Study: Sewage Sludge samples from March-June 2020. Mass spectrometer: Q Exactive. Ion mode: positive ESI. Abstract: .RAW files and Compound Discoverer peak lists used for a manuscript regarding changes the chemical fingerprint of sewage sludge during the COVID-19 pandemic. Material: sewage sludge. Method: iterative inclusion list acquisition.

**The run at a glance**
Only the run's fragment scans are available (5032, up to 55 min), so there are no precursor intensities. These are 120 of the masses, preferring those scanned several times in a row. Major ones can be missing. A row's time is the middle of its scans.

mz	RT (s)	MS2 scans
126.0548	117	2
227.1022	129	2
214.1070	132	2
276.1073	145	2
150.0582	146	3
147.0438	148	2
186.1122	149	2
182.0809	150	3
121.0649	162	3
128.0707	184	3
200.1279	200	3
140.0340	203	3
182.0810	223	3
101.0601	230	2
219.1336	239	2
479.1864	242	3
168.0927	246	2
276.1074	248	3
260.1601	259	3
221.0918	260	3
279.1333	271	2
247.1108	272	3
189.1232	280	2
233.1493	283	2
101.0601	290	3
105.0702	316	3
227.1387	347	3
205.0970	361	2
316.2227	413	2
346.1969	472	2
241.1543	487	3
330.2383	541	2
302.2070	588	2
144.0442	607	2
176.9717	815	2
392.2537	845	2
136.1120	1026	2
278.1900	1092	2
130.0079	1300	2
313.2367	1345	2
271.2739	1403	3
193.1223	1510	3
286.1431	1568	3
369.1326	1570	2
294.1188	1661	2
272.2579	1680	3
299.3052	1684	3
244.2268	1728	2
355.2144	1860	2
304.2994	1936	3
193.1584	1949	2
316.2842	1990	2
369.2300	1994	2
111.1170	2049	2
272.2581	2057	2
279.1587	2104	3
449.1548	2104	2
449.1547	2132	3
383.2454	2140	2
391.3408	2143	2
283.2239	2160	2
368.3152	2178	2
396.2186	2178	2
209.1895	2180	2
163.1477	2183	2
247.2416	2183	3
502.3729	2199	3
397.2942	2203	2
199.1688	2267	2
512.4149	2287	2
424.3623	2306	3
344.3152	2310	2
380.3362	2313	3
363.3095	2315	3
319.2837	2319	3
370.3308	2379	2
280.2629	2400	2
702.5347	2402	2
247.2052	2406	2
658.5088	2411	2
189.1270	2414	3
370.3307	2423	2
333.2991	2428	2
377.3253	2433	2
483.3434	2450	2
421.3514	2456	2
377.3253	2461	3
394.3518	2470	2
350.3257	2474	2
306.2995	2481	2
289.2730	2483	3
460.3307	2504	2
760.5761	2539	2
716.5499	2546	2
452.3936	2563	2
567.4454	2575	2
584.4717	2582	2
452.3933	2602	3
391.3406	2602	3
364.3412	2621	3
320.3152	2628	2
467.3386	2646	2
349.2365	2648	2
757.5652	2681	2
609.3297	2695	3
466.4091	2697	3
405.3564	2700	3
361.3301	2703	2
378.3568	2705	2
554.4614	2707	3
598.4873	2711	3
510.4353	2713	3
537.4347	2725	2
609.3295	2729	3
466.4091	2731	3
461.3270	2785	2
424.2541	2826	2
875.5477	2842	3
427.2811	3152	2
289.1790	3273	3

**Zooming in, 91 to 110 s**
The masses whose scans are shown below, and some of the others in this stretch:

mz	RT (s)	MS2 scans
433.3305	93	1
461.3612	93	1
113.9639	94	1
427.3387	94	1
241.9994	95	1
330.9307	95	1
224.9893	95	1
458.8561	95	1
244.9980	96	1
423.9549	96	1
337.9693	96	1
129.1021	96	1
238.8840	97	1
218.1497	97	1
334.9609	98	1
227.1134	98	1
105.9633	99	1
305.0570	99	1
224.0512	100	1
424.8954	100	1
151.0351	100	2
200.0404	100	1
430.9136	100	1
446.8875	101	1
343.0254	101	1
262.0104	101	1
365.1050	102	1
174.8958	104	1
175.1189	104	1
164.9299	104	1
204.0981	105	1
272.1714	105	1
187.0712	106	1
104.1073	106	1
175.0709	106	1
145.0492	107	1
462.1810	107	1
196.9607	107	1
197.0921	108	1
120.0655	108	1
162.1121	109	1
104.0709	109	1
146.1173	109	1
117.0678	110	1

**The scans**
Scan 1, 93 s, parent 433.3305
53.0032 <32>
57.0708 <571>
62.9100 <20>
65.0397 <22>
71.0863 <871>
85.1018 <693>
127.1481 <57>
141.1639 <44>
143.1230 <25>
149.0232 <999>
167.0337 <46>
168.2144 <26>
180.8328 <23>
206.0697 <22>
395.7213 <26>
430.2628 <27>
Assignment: Likely formula C27H44O4 ([M+H]+, ion C27H45O4+). Confidence 0.91. Likely class: Benzene and substituted derivatives.
Structure candidates for C27H44O4 [M+H]+, most likely first: CC(C)CCCCCCCOC(=O)c1ccccc1C(=O)OCCCCCCC(C)C: 0.14; 2-O-decyl 1-O-nonyl benzene-1,2-dicarboxylate, CCCCCCCCCCOC(=O)c1ccccc1C(=O)OCCCCCCCCC: 0.09; not listed: 0.77
Peaks: m/z 167.0337 C8H7O4+; m/z 149.0232 C8H5O3+; m/z 141.1639 C10H21+; m/z 127.1481 C9H19+; m/z 85.1018 C6H13+; m/z 71.0863 C5H11+; m/z 57.0708 C4H9+

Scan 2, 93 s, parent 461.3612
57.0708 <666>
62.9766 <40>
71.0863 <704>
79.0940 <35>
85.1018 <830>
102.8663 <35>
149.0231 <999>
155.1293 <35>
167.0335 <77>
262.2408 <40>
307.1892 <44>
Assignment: Tentatively CC(C)CCCCCCCCOC(=O)c1ccccc1C(=O)OCCCCCCCC(C)C or a related isomer (C29H48O4, [M+H]+). Confidence 0.51. Likely class: Benzene and substituted derivatives.
Structure candidates for C29H48O4 [M+H]+, most likely first: CC(C)CCCCCCCCOC(=O)c1ccccc1C(=O)OCCCCCCCC(C)C: 0.16; 1-O-decyl 2-O-undecyl benzene-1,2-dicarboxylate, CCCCCCCCCCCOC(=O)c1ccccc1C(=O)OCCCCCCCCCC: 0.08; CC(C)CCCCCCCCCCOC(=O)c1ccccc1C(=O)OCCCCCC(C)C: 0.05; 1-O-decyl 2-O-(9-methyldecyl) benzene-1,2-dicarboxylate, CCCCCCCCCCOC(=O)c1ccccc1C(=O)OCCCCCCCCC(C)C: 0.04; 2-O-(8-methylnonyl) 1-O-undecyl benzene-1,2-dicarboxylate, CCCCCCCCCCCOC(=O)c1ccccc1C(=O)OCCCCCCCC(C)C: 0.03; not listed: 0.64
Peaks: m/z 167.0335 C8H7O4+; m/z 149.0231 C8H5O3+; m/z 85.1018 C6H13+; m/z 71.0863 C5H11+; m/z 57.0708 C4H9+

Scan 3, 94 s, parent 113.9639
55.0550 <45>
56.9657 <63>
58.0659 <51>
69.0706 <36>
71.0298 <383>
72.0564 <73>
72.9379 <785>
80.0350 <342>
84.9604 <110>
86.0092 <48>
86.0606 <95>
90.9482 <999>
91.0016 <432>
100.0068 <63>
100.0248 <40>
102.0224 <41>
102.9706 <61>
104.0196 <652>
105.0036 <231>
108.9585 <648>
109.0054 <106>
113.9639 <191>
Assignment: Reads as iron adduct ion (FeC2H4NO+). Confidence 0.97.

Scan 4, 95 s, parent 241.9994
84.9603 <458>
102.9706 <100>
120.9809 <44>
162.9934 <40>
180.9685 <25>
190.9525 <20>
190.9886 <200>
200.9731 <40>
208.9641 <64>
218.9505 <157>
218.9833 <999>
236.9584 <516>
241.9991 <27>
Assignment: Likely inorganic or metal-containing ion. Confidence 0.80.

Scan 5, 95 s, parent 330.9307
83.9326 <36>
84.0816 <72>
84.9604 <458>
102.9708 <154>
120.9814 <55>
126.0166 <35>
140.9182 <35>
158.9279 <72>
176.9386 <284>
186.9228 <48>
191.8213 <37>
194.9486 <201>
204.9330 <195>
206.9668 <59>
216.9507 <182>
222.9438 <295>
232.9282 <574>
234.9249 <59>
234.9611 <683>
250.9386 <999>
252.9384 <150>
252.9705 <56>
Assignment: Likely inorganic or metal-containing ion. Confidence 0.80.

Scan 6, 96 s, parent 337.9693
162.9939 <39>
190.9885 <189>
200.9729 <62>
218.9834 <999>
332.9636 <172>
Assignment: Likely inorganic or metal-containing ion. Confidence 0.80.

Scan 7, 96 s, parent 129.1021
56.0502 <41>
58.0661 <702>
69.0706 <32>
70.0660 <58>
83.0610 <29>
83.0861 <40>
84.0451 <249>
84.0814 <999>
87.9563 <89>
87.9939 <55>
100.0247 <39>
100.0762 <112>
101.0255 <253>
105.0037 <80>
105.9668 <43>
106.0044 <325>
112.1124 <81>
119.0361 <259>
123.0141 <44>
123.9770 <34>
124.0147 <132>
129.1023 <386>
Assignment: Ion formula C6H13N2O+; adduct and structure open. Confidence 0.98.
Peaks: m/z 129.1023 precursor; m/z 100.0762 C5H10NO+ loss of CH3N; m/z 84.0814 C5H10N+ loss of CH3NO; m/z 84.0451 C4H6NO+ loss of C2H7N; m/z 70.0660 C4H8N+ loss of C2H5NO; m/z 58.0661 C3H8N+ loss of C3H5NO; m/z 56.0502 C3H6N+ loss of C3H7NO

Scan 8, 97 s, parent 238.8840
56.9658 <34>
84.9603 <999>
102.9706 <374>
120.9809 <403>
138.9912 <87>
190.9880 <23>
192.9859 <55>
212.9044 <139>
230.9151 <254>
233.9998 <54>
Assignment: Likely inorganic or metal-containing ion. Confidence 0.80.

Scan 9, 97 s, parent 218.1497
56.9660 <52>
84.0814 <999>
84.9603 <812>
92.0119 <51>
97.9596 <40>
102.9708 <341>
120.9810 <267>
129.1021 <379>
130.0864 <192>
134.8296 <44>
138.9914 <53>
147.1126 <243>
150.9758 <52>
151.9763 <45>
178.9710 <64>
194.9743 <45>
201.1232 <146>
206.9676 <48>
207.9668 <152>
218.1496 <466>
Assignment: Tentative composition C9H20N3O3+. The call may need more than this one scan. Confidence 0.80.
Peaks: m/z 218.1496 precursor; m/z 201.1232 C9H17N2O3+ loss of NH3; m/z 147.1126 C6H15N2O2+ loss of C3H5NO; m/z 130.0864 C6H12NO2+ loss of C3H8N2O; m/z 129.1021 C6H13N2O+ loss of C3H7NO2; m/z 84.0814 C5H10N+ loss of C4H10N2O3

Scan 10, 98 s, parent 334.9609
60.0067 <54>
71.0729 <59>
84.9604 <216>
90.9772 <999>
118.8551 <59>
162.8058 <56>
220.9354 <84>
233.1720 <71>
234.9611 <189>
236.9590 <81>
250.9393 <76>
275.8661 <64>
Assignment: Likely inorganic or metal-containing ion. Confidence 0.65.

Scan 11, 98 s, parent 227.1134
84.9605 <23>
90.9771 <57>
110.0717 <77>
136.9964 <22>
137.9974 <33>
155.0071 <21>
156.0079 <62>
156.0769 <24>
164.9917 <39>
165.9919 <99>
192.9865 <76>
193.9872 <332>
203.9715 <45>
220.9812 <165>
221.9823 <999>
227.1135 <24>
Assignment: Tentative composition C9H15N4O3+. The call may need more than this one scan. Some main peaks are unassigned, so the spectrum may be mixed.

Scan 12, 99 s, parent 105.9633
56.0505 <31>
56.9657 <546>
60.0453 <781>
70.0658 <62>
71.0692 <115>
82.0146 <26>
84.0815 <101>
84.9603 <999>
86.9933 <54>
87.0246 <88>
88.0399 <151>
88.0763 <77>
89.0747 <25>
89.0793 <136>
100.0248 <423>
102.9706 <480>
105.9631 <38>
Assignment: Unassigned.

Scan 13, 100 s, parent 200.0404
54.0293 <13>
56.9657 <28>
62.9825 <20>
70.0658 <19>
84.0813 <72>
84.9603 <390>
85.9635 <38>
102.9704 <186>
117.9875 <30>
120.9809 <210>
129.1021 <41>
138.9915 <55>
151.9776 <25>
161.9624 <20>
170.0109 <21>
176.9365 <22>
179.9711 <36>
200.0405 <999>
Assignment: Likely inorganic or metal-containing ion. Confidence 0.80.

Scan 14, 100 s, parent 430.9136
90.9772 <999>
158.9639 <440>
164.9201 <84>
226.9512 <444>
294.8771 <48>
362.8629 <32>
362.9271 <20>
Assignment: Likely salt cluster ion. Confidence 0.84.

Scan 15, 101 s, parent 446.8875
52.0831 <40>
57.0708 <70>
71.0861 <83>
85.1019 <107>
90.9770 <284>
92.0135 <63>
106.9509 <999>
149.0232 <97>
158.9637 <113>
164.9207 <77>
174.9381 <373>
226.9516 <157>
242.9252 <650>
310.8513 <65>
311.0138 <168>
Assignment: Likely inorganic or metal-containing ion. Confidence 0.80.

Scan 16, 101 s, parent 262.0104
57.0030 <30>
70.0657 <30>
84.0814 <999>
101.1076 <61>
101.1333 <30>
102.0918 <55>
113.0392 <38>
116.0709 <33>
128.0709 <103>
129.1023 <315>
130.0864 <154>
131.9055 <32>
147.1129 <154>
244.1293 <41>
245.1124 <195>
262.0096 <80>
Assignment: Not annotated.

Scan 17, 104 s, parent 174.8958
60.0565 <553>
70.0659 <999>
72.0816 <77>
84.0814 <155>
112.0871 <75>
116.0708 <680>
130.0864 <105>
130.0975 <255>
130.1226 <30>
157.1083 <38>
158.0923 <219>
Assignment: No annotation.

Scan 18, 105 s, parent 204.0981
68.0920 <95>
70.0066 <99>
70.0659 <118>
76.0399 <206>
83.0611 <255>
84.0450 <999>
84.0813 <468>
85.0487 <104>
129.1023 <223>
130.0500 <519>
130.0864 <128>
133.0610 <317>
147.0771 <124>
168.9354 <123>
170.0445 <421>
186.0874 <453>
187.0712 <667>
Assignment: Likely formula C7H13N3O4 ([M+H]+, ion C7H14N3O4+). Confidence 0.98. Likely class: Carboxylic acids and derivatives.
Structure candidates for C7H13N3O4 [M+H]+, most likely first: Glycyl-L-glutamine, NCC(=O)NC(CCC(N)=O)C(=O)O: 0.26; NC(=O)CCC(N)C(=O)NCC(=O)O: 0.15; not listed: 0.59
Peaks: m/z 187.0712 C7H11N2O4+ loss of NH3; m/z 186.0874 C7H12N3O3+ loss of H2O; m/z 147.0771 C5H11N2O3+ loss of C2H3NO; m/z 133.0610 C4H9N2O3+ loss of C3H5NO; m/z 130.0864 C6H12NO2+ loss of CH2N2O2; m/z 130.0500 C5H8NO3+ loss of C2H6N2O; m/z 129.1023 C6H13N2O+ loss of CHNO3; m/z 84.0813 C5H10N+ loss of C2H4N2O4; m/z 84.0450 C4H6NO+ loss of C3H8N2O3; m/z 83.0611 C4H7N2+ loss of C3H7NO4; m/z 76.0399 C2H6NO2+ loss of C5H8N2O2; m/z 70.0659 C4H8N+ loss of C3H6N2O4

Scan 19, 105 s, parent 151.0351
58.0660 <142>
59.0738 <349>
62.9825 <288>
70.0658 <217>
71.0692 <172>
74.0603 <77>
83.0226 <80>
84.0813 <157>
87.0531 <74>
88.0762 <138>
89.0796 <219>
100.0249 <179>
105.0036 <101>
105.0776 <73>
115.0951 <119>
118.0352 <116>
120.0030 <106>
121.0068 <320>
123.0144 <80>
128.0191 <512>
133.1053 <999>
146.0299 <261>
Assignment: Mass differences fit HPO3 to 71.0692.

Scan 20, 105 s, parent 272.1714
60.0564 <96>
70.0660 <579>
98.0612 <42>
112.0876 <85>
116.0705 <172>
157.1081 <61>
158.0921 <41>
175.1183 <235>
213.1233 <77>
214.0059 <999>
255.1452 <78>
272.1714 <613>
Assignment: Likely formula C11H21N5O3 ([M+H]+, ion C11H22N5O3+).

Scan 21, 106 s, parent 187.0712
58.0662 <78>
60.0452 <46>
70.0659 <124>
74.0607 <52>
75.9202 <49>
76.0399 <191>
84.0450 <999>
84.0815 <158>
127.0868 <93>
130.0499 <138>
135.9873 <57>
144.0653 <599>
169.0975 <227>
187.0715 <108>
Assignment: Comes out with scan 18, and the two masses fit one molecule, C7H13N3O4, as [M+H]+ there and [M+H-NH3]+ here. So this ion is probably C7H11N2O4+.
Peaks: m/z 187.0715 precursor; m/z 144.0653 C6H10NO3+ loss of HNCO; m/z 130.0499 C5H8NO3+ loss of C2H3NO; m/z 84.0815 C5H10N+ loss of C2HNO4; m/z 84.0450 C4H6NO+ loss of C3H5NO3; m/z 76.0399 C2H6NO2+ loss of C5H5NO2; m/z 74.0607 C3H8NO+ loss of C4H3NO3; m/z 70.0659 C4H8N+ loss of C3H3NO4; m/z 60.0452 C2H6NO+ loss of C5H5NO3; m/z 58.0662 C3H8N+ loss of C4H3NO4

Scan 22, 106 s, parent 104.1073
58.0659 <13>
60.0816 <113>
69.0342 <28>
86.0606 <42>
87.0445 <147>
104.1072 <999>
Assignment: Ion formula C5H14NO+; adduct and structure open.

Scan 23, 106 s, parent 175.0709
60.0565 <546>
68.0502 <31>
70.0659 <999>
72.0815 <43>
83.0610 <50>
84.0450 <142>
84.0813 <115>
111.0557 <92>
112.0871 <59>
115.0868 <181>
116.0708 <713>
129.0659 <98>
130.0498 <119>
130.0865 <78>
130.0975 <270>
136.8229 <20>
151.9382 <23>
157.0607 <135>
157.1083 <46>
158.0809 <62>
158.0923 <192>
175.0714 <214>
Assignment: Ion formula C6H11N2O4+; adduct and structure open. Confidence 0.97. Likely class: Carboxylic acids and derivatives.
Peaks: m/z 175.0714 precursor; m/z 157.0607 C6H9N2O3+ loss of H2O; m/z 130.0498 C5H8NO3+ loss of CH3NO; m/z 129.0659 C5H9N2O2+ loss of CH2O2; m/z 116.0708 C5H10NO2+ loss of CHNO2; m/z 111.0557 C5H7N2O+ loss of CH2O2 + H2O; m/z 84.0813 C5H10N+ loss of CHNO4; m/z 84.0450 C4H6NO+ loss of C2H5NO3; m/z 83.0610 C4H7N2+ loss of C2H4O4; m/z 72.0815 C4H10N+ loss of C2HNO4; m/z 70.0659 C4H8N+ loss of C2H3NO4

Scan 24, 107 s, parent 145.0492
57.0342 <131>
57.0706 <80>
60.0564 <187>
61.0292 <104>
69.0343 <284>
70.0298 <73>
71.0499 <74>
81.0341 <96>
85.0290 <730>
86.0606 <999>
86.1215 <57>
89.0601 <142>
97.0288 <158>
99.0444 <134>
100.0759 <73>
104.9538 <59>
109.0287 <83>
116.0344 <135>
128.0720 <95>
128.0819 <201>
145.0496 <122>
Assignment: Tentative composition C6H9O4+. Confidence 0.56.
Peaks: m/z 145.0496 precursor; m/z 109.0287 C6H5O2+ loss of 2 H2O; m/z 99.0444 C5H7O2+ loss of CH2O2; m/z 97.0288 C5H5O2+ loss of CH4O2; m/z 89.0601 C4H9O2+ loss of C2O2; m/z 85.0290 C4H5O2+ loss of C2H4O2; m/z 81.0341 C5H5O+ loss of CH2O2 + H2O; m/z 71.0499 C4H7O+ loss of C2H2O3; m/z 69.0343 C4H5O+ loss of C2H4O3; m/z 61.0292 C2H5O2+ loss of C4H4O2; m/z 57.0706 C4H9+ loss of C2O4; m/z 57.0342 C3H5O+ loss of C3H4O3

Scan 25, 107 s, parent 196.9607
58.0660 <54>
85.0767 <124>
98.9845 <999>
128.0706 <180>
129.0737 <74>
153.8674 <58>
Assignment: Possibly a dimer of the ion at 98.9845. Mass differences fit H3PO4 to 98.9845.

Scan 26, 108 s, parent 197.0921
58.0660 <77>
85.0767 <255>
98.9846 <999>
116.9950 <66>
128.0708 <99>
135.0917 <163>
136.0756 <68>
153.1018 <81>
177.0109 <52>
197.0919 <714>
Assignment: By mass alone: 136.0756 C8H10NO+, 135.0917 C8H11N2+, 128.0708 C6H10NO2+, 85.0767 C4H9N2+.

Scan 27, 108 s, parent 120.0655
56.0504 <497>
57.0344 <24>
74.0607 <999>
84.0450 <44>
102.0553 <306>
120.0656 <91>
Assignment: Ion formula C4H10NO3+; adduct and structure open. Confidence 1.00. Likely class: Carboxylic acids and derivatives.
Peaks: m/z 120.0656 precursor; m/z 102.0553 C4H8NO2+ loss of H2O; m/z 84.0450 C4H6NO+ loss of 2 H2O; m/z 74.0607 C3H8NO+ loss of CH2O2; m/z 56.0504 C3H6N+ loss of CH2O2 + H2O

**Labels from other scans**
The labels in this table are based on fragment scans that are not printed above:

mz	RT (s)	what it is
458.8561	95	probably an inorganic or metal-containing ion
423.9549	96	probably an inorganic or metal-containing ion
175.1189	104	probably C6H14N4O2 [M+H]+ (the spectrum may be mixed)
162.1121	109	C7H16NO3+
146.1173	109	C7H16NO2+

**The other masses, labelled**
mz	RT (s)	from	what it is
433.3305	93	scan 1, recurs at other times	probably C27H44O4 [M+H]+ (perhaps background, or a peak's tail)
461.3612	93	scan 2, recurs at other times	tentatively CC(C)CCCCCCCCOC(=O)c1ccccc1C(=O)OCCCCCCCC(C)C or an isomer, C29H48O4 [M+H]+, usually a lab contaminant (perhaps background, or a peak's tail)
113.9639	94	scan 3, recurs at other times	probably an iron adduct ion (perhaps background, or a peak's tail)
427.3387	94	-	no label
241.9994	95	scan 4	probably an inorganic or metal-containing ion
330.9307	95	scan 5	probably an inorganic or metal-containing ion
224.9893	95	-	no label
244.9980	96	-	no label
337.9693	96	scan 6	probably an inorganic or metal-containing ion
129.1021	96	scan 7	C6H13N2O+
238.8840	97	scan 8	probably an inorganic or metal-containing ion
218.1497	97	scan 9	tentatively C9H20N3O3+
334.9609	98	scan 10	probably an inorganic or metal-containing ion
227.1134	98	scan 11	tentatively C9H15N4O3+ (the spectrum may be mixed)
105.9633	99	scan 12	no label
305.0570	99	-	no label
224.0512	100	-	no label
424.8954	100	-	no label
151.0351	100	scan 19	no label
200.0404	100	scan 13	probably an inorganic or metal-containing ion
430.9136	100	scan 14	probably a salt cluster ion
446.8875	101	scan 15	probably an inorganic or metal-containing ion
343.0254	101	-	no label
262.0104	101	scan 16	no label
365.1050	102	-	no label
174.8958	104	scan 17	no label
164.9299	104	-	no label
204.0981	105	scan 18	probably C7H13N3O4 [M+H]+
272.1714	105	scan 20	probably C11H21N5O3 [M+H]+
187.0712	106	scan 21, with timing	probably [M+H-NH3]+ of the molecule that gives 204.0981 (C7H13N3O4)
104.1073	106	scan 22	probably C5H14NO+
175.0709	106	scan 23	C6H11N2O4+
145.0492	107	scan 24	tentatively C6H9O4+
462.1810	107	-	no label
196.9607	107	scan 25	no label
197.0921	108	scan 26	no label
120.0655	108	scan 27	C4H10NO3+
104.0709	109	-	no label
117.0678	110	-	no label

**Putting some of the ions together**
- At 105 s, 2 masses probably come from one molecule, C7H13N3O4: 204.0981 [M+H]+ and 187.0712 [M+H-NH3]+.